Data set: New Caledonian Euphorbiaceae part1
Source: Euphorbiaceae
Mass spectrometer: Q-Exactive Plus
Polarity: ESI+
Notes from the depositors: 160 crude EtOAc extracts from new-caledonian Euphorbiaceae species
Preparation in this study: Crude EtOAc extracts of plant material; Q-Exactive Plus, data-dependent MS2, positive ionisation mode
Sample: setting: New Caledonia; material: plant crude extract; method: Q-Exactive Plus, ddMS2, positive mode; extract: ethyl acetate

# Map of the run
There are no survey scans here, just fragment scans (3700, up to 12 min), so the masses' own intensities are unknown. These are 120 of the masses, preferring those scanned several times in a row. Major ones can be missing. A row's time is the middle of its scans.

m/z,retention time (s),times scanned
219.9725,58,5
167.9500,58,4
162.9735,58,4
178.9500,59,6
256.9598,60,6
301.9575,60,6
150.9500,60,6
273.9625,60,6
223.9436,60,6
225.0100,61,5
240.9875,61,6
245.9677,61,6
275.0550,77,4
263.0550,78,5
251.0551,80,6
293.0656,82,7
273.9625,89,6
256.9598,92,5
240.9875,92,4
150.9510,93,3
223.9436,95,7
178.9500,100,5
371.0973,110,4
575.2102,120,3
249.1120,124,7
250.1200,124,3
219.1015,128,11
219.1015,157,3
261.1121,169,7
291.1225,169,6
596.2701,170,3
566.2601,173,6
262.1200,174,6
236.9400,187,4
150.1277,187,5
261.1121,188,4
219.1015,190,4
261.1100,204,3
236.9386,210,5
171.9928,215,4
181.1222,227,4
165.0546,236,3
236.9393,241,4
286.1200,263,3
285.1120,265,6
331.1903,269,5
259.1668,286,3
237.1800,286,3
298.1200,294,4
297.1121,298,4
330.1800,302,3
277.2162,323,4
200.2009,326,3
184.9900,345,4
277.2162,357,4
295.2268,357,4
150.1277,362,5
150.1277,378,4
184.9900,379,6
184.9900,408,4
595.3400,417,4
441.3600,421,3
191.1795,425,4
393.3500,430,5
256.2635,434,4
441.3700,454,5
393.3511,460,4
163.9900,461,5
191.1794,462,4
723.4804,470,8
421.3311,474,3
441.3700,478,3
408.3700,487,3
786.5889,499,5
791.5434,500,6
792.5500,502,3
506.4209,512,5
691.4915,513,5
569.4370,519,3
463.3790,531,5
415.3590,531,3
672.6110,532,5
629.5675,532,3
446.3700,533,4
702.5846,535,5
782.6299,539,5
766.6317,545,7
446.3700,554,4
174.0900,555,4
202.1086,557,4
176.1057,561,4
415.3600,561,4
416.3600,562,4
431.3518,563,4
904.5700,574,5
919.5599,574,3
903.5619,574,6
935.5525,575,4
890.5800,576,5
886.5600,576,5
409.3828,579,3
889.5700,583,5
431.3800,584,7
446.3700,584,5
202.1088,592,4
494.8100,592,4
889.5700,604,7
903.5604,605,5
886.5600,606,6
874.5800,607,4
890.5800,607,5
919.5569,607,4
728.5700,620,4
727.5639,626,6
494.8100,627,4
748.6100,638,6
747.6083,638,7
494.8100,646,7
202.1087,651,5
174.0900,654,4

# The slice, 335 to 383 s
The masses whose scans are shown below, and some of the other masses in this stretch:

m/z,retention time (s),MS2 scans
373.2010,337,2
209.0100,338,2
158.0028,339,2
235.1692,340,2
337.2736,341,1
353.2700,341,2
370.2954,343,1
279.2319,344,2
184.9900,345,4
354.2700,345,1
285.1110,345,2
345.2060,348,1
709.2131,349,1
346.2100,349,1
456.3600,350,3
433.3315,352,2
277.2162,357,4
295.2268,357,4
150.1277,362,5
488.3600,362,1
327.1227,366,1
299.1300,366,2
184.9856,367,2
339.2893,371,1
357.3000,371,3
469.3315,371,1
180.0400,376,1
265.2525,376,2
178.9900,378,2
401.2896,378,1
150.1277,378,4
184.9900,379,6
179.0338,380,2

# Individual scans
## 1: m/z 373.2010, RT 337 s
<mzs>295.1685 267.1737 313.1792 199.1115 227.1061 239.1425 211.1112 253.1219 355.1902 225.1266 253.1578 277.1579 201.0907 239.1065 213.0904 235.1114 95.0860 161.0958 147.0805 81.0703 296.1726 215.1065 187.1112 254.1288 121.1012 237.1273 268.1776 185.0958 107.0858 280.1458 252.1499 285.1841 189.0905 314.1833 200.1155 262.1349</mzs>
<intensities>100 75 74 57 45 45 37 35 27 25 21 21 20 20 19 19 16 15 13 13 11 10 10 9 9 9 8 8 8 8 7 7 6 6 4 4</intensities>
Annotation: By mass alone: 161.0958 C11H13O+, 121.1012 C9H13+, 107.0858 C8H11+, 95.0860 C7H11+, 81.0703 C6H9+. No confident formula. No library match.

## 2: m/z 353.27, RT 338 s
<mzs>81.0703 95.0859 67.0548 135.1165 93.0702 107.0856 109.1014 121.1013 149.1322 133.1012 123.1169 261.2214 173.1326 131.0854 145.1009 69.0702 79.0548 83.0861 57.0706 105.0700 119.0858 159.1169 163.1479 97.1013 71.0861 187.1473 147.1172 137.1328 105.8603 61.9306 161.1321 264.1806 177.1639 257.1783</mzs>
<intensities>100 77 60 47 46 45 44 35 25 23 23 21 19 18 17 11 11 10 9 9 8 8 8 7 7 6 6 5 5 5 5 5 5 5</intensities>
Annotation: C21H36O4, seen as [M+H]+: MG 18:3. Double-bond position and branching are not determined.
Annotated peaks:
- 261.2214 C18H29O+ (C3H8O3 lost)
- 187.1473 C14H19+
- 177.1639 C13H21+
- 173.1326 C13H17+
- 163.1479 C12H19+
- 161.1321 C12H17+
- 159.1169 C12H15+
- 149.1322 C11H17+
- 147.1172 C11H15+
- 145.1009 C11H13+
- 137.1328 C10H17+
- 135.1165 C10H15+
- 133.1012 C10H13+
- 131.0854 C10H11+
- 123.1169 C9H15+
- 121.1013 C9H13+
- 119.0858 C9H11+
- 109.1014 C8H13+
- 107.0856 C8H11+
- 105.0700 C8H9+
- 97.1013 C7H13+
- 95.0859 C7H11+
- 93.0702 C7H9+
- 83.0861 C6H11+
- 81.0703 C6H9+
- 79.0548 C6H7+
- 69.0702 C5H9+
- 67.0548 C5H7+
- 57.0706 C4H9+

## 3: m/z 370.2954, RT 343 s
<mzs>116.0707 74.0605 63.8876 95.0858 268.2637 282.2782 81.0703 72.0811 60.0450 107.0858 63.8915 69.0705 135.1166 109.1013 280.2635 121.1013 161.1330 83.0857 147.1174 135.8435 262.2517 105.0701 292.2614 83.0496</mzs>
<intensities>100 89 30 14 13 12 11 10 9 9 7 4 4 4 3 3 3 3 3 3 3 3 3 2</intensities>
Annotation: By mass alone: 116.0707 C5H10NO2+, 107.0858 C8H11+, 95.0858 C7H11+, 81.0703 C6H9+, 74.0605 C3H8NO+, 72.0811 C4H10N+. No confident formula. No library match.

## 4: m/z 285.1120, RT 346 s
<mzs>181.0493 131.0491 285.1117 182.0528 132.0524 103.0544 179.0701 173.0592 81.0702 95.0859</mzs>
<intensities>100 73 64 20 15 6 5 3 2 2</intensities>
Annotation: C17H16O4, [M+H]+: Alpinetin Methyl Ether or an isomer (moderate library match). COc1cc(OC)c2c(c1)OC(c1ccccc1)CC2=O Could also be Flavokawain b (COc1cc(O)c(C(=O)C=Cc2ccccc2)c(OC)c1). Class: Phenylpropanoids and polyketides / Flavonoids.
Annotated peaks:
- 285.1117 C17H17O4+ (precursor)
- 181.0493 C9H9O4+
- 131.0491 C9H7O+
- 103.0544 C8H7+

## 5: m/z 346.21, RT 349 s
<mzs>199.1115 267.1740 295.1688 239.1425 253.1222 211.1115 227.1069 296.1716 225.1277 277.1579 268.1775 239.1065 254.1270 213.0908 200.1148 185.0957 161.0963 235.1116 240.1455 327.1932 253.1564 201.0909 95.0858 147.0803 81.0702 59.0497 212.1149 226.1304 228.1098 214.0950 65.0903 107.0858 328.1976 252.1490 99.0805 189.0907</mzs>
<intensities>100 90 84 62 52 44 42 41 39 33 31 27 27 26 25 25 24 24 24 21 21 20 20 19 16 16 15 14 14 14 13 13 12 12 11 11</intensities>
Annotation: C21H29O4+; most likely C21H28O4 as [M+H]+. No structure assigned. What was isolated is the M+1 isotope of that ion.

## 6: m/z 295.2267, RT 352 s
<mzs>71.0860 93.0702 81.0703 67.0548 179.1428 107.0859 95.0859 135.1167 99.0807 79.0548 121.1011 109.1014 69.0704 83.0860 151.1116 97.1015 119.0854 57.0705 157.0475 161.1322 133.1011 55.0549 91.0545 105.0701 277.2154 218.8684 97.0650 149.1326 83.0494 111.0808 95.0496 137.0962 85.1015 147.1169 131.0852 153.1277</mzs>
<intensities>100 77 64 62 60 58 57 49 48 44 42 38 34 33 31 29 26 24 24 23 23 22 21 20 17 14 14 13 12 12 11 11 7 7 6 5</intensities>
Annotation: FA 18:3;O, C18H30O3, [M+H]+ (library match). The places of the oxygens and of any double bond are not determined.
Annotated peaks:
- 277.2154 C18H29O2+ (H2O lost)
- 179.1428 C12H19O+
- 161.1322 C12H17+
- 153.1277 C10H17O+
- 151.1116 C10H15O+
- 149.1326 C11H17+
- 147.1169 C11H15+
- 137.0962 C9H13O+
- 135.1167 C10H15+
- 133.1011 C10H13+
- 131.0852 C10H11+
- 121.1011 C9H13+
- 119.0854 C9H11+
- 109.1014 C8H13+
- 107.0859 C8H11+
- 105.0701 C8H9+
- 99.0807 C6H11O+
- 97.1015 C7H13+
- 97.0650 C6H9O+
- 95.0859 C7H11+
- 95.0496 C6H7O+
- 93.0702 C7H9+
- 91.0545 C7H7+
- 85.1015 C6H13+
- 83.0860 C6H11+
- 83.0494 C5H7O+
- 81.0703 C6H9+
- 79.0548 C6H7+
- 71.0860 C5H11+
- 69.0704 C5H9+
- 67.0548 C5H7+
- 57.0705 C4H9+
- 55.0549 C4H7+

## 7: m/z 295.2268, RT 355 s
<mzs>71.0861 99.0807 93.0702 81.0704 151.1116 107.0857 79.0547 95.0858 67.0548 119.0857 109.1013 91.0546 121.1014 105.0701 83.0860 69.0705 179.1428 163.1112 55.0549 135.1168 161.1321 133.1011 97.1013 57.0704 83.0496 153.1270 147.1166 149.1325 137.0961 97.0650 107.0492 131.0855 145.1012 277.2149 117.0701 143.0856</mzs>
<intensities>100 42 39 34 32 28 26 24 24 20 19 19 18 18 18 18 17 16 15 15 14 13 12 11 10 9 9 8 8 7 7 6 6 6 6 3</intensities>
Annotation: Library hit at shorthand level: FA 18:3;O | C18H30O3 | [M+H]+. The places of the oxygens and of any double bond are not determined.
Annotated peaks:
- 179.1428 C12H19O+
- 163.1112 C11H15O+
- 161.1321 C12H17+
- 153.1270 C10H17O+
- 151.1116 C10H15O+
- 149.1325 C11H17+
- 147.1166 C11H15+
- 145.1012 C11H13+
- 137.0961 C9H13O+
- 135.1168 C10H15+
- 133.1011 C10H13+
- 131.0855 C10H11+
- 121.1014 C9H13+
- 119.0857 C9H11+
- 117.0701 C9H9+
- 109.1013 C8H13+
- 107.0857 C8H11+
- 107.0492 C7H7O+
- 105.0701 C8H9+
- 99.0807 C6H11O+
- 97.1013 C7H13+
- 97.0650 C6H9O+
- 95.0858 C7H11+
- 93.0702 C7H9+
- 91.0546 C7H7+
- 83.0860 C6H11+
- 83.0496 C5H7O+
- 81.0704 C6H9+
- 79.0547 C6H7+
- 71.0861 C5H11+
- 69.0705 C5H9+
- 67.0548 C5H7+
- 57.0704 C4H9+
- 55.0549 C4H7+

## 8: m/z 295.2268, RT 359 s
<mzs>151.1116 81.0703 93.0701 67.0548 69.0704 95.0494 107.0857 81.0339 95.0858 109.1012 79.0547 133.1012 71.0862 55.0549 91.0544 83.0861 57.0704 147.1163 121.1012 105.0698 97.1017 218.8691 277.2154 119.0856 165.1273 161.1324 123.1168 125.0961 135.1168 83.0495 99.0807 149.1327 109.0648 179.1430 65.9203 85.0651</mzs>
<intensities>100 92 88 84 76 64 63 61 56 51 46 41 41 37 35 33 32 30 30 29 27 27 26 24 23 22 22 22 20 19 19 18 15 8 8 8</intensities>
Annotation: Lipid FA 18:3;O (C18H30O3, [M+H]+), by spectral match. The places of the oxygens and of any double bond are not determined. Belongs to fatty acid.
Annotated peaks:
- 179.1430 C12H19O+
- 165.1273 C11H17O+
- 161.1324 C12H17+
- 151.1116 C10H15O+
- 149.1327 C11H17+
- 147.1163 C11H15+
- 135.1168 C10H15+
- 133.1012 C10H13+
- 125.0961 C8H13O+
- 123.1168 C9H15+
- 121.1012 C9H13+
- 119.0856 C9H11+
- 109.1012 C8H13+
- 109.0648 C7H9O+
- 107.0857 C8H11+
- 105.0698 C8H9+
- 97.1017 C7H13+
- 95.0858 C7H11+
- 95.0494 C6H7O+
- 93.0701 C7H9+
- 91.0544 C7H7+
- 83.0861 C6H11+
- 83.0495 C5H7O+
- 81.0703 C6H9+
- 81.0339 C5H5O+
- 79.0547 C6H7+
- 71.0862 C5H11+
- 69.0704 C5H9+
- 67.0548 C5H7+
- 57.0704 C4H9+
- 55.0549 C4H7+

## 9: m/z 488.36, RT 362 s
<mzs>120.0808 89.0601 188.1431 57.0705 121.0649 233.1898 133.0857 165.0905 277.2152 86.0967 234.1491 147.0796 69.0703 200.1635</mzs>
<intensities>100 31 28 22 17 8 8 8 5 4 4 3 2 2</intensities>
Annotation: By mass alone: 133.0857 C6H13O3+, 121.0649 C8H9O+, 120.0808 C8H10N+, 89.0601 C4H9O2+. No confident formula. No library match.

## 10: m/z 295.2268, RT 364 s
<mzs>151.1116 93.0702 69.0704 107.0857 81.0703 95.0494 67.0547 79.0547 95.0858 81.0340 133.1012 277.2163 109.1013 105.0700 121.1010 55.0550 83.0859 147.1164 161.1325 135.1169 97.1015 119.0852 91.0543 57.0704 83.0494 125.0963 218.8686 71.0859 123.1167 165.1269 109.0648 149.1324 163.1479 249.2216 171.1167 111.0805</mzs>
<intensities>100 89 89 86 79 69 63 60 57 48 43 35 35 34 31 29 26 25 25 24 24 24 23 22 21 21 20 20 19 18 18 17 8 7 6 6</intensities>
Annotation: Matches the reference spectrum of FA 18:3;O: C18H30O3, ion [M+H]+. Only the carbons, unsaturation and extra oxygens of the chain are known. Compound class: fatty acid.
Annotated peaks:
- 277.2163 C18H29O2+ (H2O lost)
- 249.2216 C17H29O+ (CH2O2 lost)
- 165.1269 C11H17O+
- 161.1325 C12H17+
- 151.1116 C10H15O+
- 149.1324 C11H17+
- 147.1164 C11H15+
- 135.1169 C10H15+
- 133.1012 C10H13+
- 125.0963 C8H13O+
- 123.1167 C9H15+
- 121.1010 C9H13+
- 119.0852 C9H11+
- 111.0805 C7H11O+
- 109.1013 C8H13+
- 109.0648 C7H9O+
- 107.0857 C8H11+
- 105.0700 C8H9+
- 97.1015 C7H13+
- 95.0858 C7H11+
- 95.0494 C6H7O+
- 93.0702 C7H9+
- 91.0543 C7H7+
- 83.0859 C6H11+
- 83.0494 C5H7O+
- 81.0703 C6H9+
- 81.0340 C5H5O+
- 79.0547 C6H7+
- 71.0859 C5H11+
- 69.0704 C5H9+
- 67.0547 C5H7+
- 57.0704 C4H9+
- 55.0550 C4H7+

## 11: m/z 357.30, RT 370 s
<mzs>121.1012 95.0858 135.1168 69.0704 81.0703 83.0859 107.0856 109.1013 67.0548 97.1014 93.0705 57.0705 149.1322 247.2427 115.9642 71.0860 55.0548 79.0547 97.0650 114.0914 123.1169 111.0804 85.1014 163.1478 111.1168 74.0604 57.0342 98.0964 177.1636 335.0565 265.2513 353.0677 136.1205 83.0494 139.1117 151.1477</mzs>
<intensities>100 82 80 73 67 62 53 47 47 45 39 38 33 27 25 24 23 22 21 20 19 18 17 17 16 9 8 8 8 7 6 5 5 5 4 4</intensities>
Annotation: Lipid MG 18:1 (C21H40O4, [M+H]+), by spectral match. (monoacylglycerol).
Annotated peaks:
- 247.2427 C18H31+
- 177.1636 C13H21+
- 163.1478 C12H19+
- 151.1477 C11H19+
- 149.1322 C11H17+
- 139.1117 C9H15O+
- 135.1168 C10H15+
- 123.1169 C9H15+
- 121.1012 C9H13+
- 111.1168 C8H15+
- 111.0804 C7H11O+
- 109.1013 C8H13+
- 107.0856 C8H11+
- 97.1014 C7H13+
- 97.0650 C6H9O+
- 95.0858 C7H11+
- 93.0705 C7H9+
- 85.1014 C6H13+
- 83.0859 C6H11+
- 81.0703 C6H9+
- 79.0547 C6H7+
- 71.0860 C5H11+
- 69.0704 C5H9+
- 67.0548 C5H7+
- 57.0705 C4H9+
- 57.0342 C3H5O+
- 55.0548 C4H7+

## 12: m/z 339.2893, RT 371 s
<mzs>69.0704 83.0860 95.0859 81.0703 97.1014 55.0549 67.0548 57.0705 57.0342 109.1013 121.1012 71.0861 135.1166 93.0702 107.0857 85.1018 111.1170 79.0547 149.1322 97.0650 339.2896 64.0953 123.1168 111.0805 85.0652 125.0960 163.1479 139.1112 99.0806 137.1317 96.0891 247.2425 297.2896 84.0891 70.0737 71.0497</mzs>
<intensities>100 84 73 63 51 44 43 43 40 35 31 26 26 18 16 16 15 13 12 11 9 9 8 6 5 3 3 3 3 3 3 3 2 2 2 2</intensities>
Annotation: Appears at about the same time as scan 11, and together they fit one molecule, C21H40O4, as [M+H]+ there and [M+H-H2O]+ here. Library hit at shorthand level: MG 18:1 | C21H40O4 | [M+H-H2O]+. The chain is known only by its carbons and double bonds. Compound class: monoacylglycerol.
Annotated peaks:
- 339.2896 C21H39O3+ (precursor)
- 247.2425 C18H31+ (C3H8O3 lost)
- 163.1479 C12H19+
- 149.1322 C11H17+
- 139.1112 C9H15O+
- 137.1317 C10H17+
- 135.1166 C10H15+
- 125.0960 C8H13O+
- 123.1168 C9H15+
- 121.1012 C9H13+
- 111.1170 C8H15+
- 111.0805 C7H11O+
- 109.1013 C8H13+
- 107.0857 C8H11+
- 99.0806 C6H11O+
- 97.1014 C7H13+
- 97.0650 C6H9O+
- 95.0859 C7H11+
- 93.0702 C7H9+
- 85.1018 C6H13+
- 85.0652 C5H9O+
- 83.0860 C6H11+
- 81.0703 C6H9+
- 79.0547 C6H7+
- 71.0861 C5H11+
- 71.0497 C4H7O+
- 69.0704 C5H9+
- 67.0548 C5H7+
- 57.0705 C4H9+
- 57.0342 C3H5O+
- 55.0549 C4H7+

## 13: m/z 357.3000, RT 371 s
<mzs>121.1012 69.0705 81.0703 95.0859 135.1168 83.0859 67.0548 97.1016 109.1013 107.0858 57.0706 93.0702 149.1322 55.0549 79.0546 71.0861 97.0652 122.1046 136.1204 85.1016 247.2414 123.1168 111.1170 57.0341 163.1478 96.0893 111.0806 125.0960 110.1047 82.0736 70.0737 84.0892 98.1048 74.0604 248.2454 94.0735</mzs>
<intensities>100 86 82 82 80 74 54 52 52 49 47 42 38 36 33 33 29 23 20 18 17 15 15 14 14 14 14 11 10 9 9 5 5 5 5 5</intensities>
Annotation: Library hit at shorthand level: MG 18:1 | C21H40O4 | [M+H]+. Belongs to monoacylglycerol.
Annotated peaks:
- 247.2414 C18H31+
- 163.1478 C12H19+
- 149.1322 C11H17+
- 135.1168 C10H15+
- 125.0960 C8H13O+
- 123.1168 C9H15+
- 121.1012 C9H13+
- 111.1170 C8H15+
- 111.0806 C7H11O+
- 109.1013 C8H13+
- 107.0858 C8H11+
- 97.1016 C7H13+
- 97.0652 C6H9O+
- 95.0859 C7H11+
- 93.0702 C7H9+
- 85.1016 C6H13+
- 83.0859 C6H11+
- 81.0703 C6H9+
- 79.0546 C6H7+
- 71.0861 C5H11+
- 69.0705 C5H9+
- 67.0548 C5H7+
- 57.0706 C4H9+
- 57.0341 C3H5O+
- 55.0549 C4H7+

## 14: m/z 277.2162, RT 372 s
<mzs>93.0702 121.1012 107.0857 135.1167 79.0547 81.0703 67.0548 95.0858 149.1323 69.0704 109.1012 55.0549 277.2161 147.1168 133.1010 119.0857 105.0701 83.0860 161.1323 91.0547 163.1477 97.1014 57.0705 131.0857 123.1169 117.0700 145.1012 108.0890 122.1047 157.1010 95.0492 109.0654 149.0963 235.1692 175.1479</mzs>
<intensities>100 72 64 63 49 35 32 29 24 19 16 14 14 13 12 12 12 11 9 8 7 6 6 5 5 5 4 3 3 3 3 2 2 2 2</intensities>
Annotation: This mass peaks at the same time as that of scan 6, and together they fit one molecule, C18H30O3, as [M+H]+ there and [M+H-H2O]+ here. [M+H-H2O]+ of FA 18:3;O, C18H30O3; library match, given at the level the spectrum supports.
Annotated peaks:
- 277.2161 C18H29O2+ (precursor)
- 235.1692 C15H23O2+ (C3H6 lost)
- 163.1477 C12H19+
- 161.1323 C12H17+
- 149.1323 C11H17+
- 149.0963 C10H13O+
- 147.1168 C11H15+
- 145.1012 C11H13+
- 135.1167 C10H15+
- 133.1010 C10H13+
- 131.0857 C10H11+
- 123.1169 C9H15+
- 121.1012 C9H13+
- 119.0857 C9H11+
- 117.0700 C9H9+
- 109.1012 C8H13+
- 107.0857 C8H11+
- 105.0701 C8H9+
- 97.1014 C7H13+
- 95.0858 C7H11+
- 93.0702 C7H9+
- 91.0547 C7H7+
- 83.0860 C6H11+
- 81.0703 C6H9+
- 79.0547 C6H7+
- 69.0704 C5H9+
- 67.0548 C5H7+
- 57.0705 C4H9+
- 55.0549 C4H7+

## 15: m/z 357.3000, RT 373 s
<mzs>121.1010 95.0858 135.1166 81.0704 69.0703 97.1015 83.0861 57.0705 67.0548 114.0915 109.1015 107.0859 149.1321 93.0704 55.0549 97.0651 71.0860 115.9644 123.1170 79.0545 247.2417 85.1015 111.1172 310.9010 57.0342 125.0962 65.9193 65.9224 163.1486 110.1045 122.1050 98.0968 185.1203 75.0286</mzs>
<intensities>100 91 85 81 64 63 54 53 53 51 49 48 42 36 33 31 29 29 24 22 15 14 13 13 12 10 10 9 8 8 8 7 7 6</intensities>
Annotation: C21H40O4, seen as [M+H]+: MG 18:1. (monoacylglycerol).
Annotated peaks:
- 163.1486 C12H19+
- 149.1321 C11H17+
- 135.1166 C10H15+
- 123.1170 C9H15+
- 121.1010 C9H13+
- 111.1172 C8H15+
- 109.1015 C8H13+
- 107.0859 C8H11+
- 97.1015 C7H13+
- 97.0651 C6H9O+
- 95.0858 C7H11+
- 93.0704 C7H9+
- 85.1015 C6H13+
- 83.0861 C6H11+
- 81.0704 C6H9+
- 79.0545 C6H7+
- 71.0860 C5H11+
- 69.0703 C5H9+
- 67.0548 C5H7+
- 57.0705 C4H9+
- 55.0549 C4H7+

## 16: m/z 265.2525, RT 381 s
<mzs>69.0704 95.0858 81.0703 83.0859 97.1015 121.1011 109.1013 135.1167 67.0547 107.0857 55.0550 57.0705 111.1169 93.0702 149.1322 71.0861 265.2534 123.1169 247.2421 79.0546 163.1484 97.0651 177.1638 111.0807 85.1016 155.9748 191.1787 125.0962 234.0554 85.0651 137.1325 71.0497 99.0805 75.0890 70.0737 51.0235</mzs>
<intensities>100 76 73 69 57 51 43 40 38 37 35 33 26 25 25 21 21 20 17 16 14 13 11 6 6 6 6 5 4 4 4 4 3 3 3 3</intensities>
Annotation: C18H34O2, seen as [M+H-H2O]+: FA 18:1. Compound class: fatty acid.
Annotated peaks:
- 265.2534 C18H33O+ (precursor)
- 247.2421 C18H31+ (H2O lost)
- 191.1787 C14H23+ (C4H10O lost)
- 177.1638 C13H21+ (C5H12O lost)
- 163.1484 C12H19+
- 149.1322 C11H17+
- 137.1325 C10H17+
- 135.1167 C10H15+
- 125.0962 C8H13O+
- 123.1169 C9H15+
- 121.1011 C9H13+
- 111.1169 C8H15+
- 111.0807 C7H11O+
- 109.1013 C8H13+
- 107.0857 C8H11+
- 99.0805 C6H11O+
- 97.1015 C7H13+
- 97.0651 C6H9O+
- 95.0858 C7H11+
- 93.0702 C7H9+
- 85.1016 C6H13+
- 85.0651 C5H9O+
- 83.0859 C6H11+
- 81.0703 C6H9+
- 79.0546 C6H7+
- 71.0861 C5H11+
- 71.0497 C4H7O+
- 69.0704 C5H9+
- 67.0547 C5H7+
- 57.0705 C4H9+
- 55.0550 C4H7+

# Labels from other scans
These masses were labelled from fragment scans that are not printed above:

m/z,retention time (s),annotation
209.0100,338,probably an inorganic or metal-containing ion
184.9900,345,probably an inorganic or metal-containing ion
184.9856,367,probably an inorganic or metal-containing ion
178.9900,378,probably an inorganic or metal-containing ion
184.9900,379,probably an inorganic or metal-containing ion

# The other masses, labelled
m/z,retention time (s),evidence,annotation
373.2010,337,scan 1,unlabelled
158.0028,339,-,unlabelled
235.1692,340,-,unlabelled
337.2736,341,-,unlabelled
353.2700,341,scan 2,"putatively MG 18:3, C21H36O4 [M+H]+"
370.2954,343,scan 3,unlabelled
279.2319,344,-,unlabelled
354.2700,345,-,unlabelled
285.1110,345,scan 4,"tentatively Alpinetin Methyl Ether or an isomer, C17H16O4 [M+H]+"
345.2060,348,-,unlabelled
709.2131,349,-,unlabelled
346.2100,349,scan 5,perhaps an isotope peak of C21H29O4+
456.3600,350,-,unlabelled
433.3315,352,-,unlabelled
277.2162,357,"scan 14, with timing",probably [M+H-H2O]+ of the molecule that gives 295.2268 (putatively FA 18:3;O)
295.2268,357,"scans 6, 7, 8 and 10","putatively FA 18:3;O, C18H30O3 [M+H]+"
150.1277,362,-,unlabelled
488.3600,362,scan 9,unlabelled
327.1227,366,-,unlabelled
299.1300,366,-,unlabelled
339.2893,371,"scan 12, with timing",probably [M+H-H2O]+ of the molecule that gives 357.3000 (putatively MG 18:1)
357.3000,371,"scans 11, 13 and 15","putatively MG 18:1, C21H40O4 [M+H]+"
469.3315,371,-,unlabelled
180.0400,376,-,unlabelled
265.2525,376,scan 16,"putatively FA 18:1, C18H34O2 [M+H-H2O]+"
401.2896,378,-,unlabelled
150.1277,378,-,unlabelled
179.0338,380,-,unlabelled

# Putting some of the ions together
- At 357 s, 2 masses probably come from one molecule, putatively FA 18:3;O (C18H30O3): 295.2268 [M+H]+ and 277.2162 [M+H-H2O]+.
- At 371 s, 2 masses probably come from one molecule, putatively MG 18:1 (C21H40O4): 357.3000 [M+H]+ and 339.2893 [M+H-H2O]+.